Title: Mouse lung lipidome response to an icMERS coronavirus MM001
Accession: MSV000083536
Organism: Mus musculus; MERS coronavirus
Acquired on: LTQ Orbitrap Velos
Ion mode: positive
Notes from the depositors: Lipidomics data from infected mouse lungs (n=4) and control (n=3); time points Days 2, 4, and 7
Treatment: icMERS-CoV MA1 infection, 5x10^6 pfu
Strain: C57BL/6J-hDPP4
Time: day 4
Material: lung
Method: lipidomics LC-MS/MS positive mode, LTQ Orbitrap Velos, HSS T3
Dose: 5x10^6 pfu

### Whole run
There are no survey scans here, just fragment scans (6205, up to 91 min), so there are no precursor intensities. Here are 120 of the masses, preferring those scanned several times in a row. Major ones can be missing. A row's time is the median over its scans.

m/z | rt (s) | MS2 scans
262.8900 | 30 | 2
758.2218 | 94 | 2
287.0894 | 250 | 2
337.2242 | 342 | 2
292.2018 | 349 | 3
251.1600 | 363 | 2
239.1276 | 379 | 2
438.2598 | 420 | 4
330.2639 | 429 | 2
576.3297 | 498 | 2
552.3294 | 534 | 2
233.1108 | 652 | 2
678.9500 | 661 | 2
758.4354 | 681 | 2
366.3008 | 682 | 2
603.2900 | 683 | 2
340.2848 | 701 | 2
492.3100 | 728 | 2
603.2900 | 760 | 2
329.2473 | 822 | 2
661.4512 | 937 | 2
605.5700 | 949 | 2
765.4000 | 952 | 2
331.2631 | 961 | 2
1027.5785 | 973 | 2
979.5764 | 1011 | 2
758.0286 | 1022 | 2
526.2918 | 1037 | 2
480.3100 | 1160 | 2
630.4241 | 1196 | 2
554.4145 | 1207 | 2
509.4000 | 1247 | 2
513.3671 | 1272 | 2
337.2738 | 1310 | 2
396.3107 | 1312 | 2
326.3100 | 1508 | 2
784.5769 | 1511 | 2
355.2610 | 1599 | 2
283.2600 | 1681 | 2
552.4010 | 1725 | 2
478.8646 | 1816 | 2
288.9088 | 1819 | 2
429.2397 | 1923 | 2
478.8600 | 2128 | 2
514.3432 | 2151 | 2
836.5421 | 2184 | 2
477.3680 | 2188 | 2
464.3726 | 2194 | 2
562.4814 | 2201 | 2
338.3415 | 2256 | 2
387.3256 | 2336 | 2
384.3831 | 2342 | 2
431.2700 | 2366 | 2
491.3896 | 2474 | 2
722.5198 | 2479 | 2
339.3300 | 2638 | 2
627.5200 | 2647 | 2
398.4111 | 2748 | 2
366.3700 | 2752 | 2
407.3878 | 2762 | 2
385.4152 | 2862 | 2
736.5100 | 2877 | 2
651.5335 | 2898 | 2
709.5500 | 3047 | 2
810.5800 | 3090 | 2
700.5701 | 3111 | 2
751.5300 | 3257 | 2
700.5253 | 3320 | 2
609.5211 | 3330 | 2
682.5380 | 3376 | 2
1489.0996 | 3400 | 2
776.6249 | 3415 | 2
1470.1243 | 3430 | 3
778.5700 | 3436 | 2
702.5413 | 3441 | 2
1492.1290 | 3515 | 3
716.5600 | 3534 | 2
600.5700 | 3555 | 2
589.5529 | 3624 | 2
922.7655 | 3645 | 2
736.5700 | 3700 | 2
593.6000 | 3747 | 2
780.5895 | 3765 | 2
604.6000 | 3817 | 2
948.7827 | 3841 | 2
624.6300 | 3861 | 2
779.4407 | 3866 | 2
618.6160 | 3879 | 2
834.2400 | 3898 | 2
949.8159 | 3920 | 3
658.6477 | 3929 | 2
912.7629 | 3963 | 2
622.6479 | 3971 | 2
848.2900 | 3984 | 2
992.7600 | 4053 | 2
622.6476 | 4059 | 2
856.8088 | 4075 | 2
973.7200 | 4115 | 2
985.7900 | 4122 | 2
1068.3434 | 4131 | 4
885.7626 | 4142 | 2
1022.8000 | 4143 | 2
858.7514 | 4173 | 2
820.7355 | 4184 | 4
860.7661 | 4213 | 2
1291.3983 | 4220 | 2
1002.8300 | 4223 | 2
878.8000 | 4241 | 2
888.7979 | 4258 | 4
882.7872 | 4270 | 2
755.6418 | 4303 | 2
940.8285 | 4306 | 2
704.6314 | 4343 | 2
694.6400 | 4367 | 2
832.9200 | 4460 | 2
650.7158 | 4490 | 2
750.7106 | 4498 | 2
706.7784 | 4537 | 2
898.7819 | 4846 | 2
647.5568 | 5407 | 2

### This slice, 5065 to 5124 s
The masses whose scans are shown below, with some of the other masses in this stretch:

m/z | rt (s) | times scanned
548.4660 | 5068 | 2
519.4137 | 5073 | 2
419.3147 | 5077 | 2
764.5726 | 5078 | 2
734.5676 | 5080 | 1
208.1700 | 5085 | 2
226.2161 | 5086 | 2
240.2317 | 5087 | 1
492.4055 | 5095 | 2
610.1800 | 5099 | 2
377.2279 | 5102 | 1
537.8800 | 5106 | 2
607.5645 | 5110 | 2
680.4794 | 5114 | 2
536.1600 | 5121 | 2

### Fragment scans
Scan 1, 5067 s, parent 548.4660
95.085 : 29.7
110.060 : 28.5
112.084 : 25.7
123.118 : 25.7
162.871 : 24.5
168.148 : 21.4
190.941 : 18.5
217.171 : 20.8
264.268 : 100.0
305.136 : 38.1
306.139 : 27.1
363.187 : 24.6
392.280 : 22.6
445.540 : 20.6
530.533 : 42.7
Best ion formula, uncertain: C34H62NO4+.

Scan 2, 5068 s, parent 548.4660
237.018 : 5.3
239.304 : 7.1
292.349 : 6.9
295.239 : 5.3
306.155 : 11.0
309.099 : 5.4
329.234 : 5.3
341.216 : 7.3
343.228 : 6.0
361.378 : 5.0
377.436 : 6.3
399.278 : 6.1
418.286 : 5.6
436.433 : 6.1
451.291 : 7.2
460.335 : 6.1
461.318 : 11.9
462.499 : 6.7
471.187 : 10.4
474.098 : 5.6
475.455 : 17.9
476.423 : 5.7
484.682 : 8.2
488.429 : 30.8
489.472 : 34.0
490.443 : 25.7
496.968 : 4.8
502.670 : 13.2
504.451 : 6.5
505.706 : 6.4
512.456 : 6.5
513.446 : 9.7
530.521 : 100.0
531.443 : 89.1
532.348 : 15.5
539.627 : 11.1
Best ion formula, uncertain: C34H62NO4+.

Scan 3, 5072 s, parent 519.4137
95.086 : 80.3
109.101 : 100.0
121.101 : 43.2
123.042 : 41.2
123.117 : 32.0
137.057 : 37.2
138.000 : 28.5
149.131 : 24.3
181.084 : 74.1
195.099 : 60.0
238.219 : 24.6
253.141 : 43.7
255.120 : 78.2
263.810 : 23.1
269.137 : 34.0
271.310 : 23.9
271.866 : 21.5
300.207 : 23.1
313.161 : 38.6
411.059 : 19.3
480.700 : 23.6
Fragments with one fitting formula: 123.117 C9H15+, 109.101 C8H13+, 95.086 C7H11+. No confident formula. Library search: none.

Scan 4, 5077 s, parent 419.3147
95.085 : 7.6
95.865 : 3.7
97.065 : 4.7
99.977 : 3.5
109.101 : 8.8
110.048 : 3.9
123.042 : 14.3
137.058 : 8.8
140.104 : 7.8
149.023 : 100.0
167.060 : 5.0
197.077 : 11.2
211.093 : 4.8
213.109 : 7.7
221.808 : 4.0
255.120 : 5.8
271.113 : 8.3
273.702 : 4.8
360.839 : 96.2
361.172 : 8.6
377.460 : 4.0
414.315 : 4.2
Ion C26H43O4+, likely [M+H]+ of C26H42O4; structure open.

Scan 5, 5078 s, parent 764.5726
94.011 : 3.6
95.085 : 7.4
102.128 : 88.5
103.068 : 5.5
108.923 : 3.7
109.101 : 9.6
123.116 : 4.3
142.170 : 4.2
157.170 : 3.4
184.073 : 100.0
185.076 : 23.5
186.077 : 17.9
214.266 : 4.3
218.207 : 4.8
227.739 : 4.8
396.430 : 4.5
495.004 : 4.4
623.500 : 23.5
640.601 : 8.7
Fragments with one fitting formula: 109.101 C8H13+, 102.128 C6H16N+, 95.085 C7H11+. No confident formula. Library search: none.

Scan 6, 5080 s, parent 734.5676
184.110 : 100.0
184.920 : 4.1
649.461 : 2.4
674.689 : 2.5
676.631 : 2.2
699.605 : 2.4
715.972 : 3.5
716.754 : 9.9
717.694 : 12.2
Ion formula C40H81NO8P+; adduct and structure open. Class: Glycerophospholipids.
Peak assignments: 184.110 C6H19NO3P+

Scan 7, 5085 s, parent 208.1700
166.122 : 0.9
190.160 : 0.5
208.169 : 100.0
Ion C13H22NO+, likely [M+H]+ of C13H21NO; structure open.
Peak assignments: 166.122 C10H16NO+ | 190.160 C13H20N+ | 208.169 C13H22NO+ precursor

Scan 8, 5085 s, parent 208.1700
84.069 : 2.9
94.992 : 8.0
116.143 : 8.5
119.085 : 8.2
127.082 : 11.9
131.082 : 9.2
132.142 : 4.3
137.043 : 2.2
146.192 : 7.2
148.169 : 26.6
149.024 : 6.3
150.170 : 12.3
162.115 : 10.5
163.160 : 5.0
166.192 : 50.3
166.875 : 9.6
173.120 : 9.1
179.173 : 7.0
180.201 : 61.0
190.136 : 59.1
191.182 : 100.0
Best ion formula, uncertain: C13H22NO+. This scan alone may not settle the call. Much of the strong signal is not assigned to this ion.

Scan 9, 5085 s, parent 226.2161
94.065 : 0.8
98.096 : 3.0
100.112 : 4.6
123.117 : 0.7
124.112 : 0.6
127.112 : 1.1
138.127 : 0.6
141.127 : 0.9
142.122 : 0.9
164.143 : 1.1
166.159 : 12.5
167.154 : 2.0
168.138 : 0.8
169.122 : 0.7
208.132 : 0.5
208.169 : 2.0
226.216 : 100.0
Ion C14H28NO+, likely [M+H]+ of C14H27NO; structure open.
Peak assignments: 94.065 C6H8N+ | 98.096 C6H12N+ | 100.112 C6H14N+ | 123.117 C9H15+ | 124.112 C8H14N+ | 127.112 C8H15O+ | 138.127 C9H16N+ | 141.127 C9H17O+ | 142.122 C8H16NO+ | 164.143 C11H18N+ | 166.159 C11H20N+ | 168.138 C10H18NO+ | 226.216 C14H28NO+ precursor

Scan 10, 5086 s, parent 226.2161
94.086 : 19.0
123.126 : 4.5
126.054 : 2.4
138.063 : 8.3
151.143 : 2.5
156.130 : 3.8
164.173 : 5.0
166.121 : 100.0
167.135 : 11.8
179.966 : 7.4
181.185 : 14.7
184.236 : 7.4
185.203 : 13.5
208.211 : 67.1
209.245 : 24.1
Ion formula C14H28NO+; adduct and structure open. This scan alone may not settle the call. Much of the strong signal is not assigned to this ion.

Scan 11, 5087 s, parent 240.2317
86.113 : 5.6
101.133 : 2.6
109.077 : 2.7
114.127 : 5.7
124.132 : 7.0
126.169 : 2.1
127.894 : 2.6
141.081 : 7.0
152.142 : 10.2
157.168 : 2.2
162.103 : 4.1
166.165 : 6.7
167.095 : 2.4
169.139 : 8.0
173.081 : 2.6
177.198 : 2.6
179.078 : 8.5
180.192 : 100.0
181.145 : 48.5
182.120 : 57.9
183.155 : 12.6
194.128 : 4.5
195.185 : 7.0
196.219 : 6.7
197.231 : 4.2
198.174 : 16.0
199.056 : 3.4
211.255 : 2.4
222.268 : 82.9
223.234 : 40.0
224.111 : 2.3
Best ion formula, uncertain: C15H30NO+. Much of the strong signal is not assigned to this ion.

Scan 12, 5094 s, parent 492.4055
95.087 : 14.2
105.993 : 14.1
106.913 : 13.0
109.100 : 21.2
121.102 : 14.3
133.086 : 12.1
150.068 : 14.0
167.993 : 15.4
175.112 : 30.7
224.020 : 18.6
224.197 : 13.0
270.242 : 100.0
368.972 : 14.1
Fragments with one fitting formula: 121.102 C9H13+, 95.087 C7H11+. Candidate ion formulas, none certain: C30H54NO4+, score 0.48. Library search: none.

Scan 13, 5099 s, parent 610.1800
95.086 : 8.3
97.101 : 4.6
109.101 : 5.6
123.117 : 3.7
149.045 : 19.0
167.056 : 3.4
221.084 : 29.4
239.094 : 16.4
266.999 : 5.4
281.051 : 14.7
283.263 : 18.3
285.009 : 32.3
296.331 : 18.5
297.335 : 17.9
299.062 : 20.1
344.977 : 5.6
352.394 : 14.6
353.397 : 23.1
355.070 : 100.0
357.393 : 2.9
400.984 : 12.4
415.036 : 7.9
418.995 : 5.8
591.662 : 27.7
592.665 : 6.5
Fragments with one fitting formula: 109.101 C8H13+, 95.086 C7H11+. No confident formula. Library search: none.

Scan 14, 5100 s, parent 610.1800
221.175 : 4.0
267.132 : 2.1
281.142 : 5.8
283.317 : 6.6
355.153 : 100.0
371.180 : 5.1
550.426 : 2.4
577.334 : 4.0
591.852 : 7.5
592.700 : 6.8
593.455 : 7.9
Reads as siloxane background ion. This scan alone may not settle the call.

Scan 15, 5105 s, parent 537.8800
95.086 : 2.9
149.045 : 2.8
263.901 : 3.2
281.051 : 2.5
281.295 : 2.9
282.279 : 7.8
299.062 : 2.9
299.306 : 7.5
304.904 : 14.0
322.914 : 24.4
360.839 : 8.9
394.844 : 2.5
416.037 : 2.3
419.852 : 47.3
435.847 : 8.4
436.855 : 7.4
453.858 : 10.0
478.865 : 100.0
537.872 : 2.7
Reads as inorganic or metal-containing ion.

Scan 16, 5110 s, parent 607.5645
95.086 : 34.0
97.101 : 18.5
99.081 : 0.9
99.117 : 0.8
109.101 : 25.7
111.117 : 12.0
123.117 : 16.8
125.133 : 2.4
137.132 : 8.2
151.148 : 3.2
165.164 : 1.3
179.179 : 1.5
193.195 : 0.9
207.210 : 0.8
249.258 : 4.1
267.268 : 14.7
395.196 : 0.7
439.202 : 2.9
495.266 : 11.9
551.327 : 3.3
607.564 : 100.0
Ion formula C39H75O4+; adduct and structure open. Class: Glycerolipids.
Peak assignments: 95.086 C7H11+ | 97.101 C7H13+ | 109.101 C8H13+ | 111.117 C8H15+ | 123.117 C9H15+ | 125.133 C9H17+ | 137.132 C10H17+ | 151.148 C11H19+ | 179.179 C13H23+ | 249.258 C18H33+ | 267.268 C18H35O+ | 607.564 C39H75O4+ precursor

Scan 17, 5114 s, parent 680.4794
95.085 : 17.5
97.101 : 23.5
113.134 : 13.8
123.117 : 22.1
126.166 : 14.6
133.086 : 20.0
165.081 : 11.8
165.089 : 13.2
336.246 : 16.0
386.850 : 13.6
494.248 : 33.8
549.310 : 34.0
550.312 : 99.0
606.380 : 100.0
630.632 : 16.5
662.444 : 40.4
Fragments with one fitting formula: 123.117 C9H15+, 97.101 C7H13+, 95.085 C7H11+. No confident formula. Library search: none.

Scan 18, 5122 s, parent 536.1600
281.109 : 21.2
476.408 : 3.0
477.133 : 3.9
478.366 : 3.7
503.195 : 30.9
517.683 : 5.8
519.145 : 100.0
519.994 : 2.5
Reads as siloxane background ion. This scan alone may not settle the call.

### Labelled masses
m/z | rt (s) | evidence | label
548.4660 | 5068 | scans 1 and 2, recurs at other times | tentatively C34H62NO4+ (perhaps background, or a peak's tail)
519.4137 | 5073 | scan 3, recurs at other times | unassigned (perhaps background, or a peak's tail)
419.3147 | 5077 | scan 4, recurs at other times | probably C26H42O4 [M+H]+ (perhaps background, or a peak's tail)
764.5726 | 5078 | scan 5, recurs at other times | unassigned (perhaps background, or a peak's tail)
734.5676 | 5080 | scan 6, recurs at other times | C40H81NO8P+ (perhaps background, or a peak's tail)
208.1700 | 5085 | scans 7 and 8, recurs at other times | probably C13H21NO [M+H]+ (perhaps background, or a peak's tail)
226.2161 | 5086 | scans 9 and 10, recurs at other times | probably C14H27NO [M+H]+ (perhaps background, or a peak's tail)
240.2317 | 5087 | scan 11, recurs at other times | tentatively C15H30NO+ (the spectrum may be mixed) (perhaps background, or a peak's tail)
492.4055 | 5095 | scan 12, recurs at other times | unassigned (perhaps background, or a peak's tail)
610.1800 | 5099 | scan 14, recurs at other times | probably a siloxane background ion (perhaps background, or a peak's tail)
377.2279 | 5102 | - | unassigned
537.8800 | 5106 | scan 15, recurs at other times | probably an inorganic or metal-containing ion (perhaps background, or a peak's tail)
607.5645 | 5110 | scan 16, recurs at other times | C39H75O4+ (perhaps background, or a peak's tail)
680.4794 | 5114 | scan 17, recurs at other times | unassigned (perhaps background, or a peak's tail)
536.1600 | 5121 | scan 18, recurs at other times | probably a siloxane background ion (perhaps background, or a peak's tail)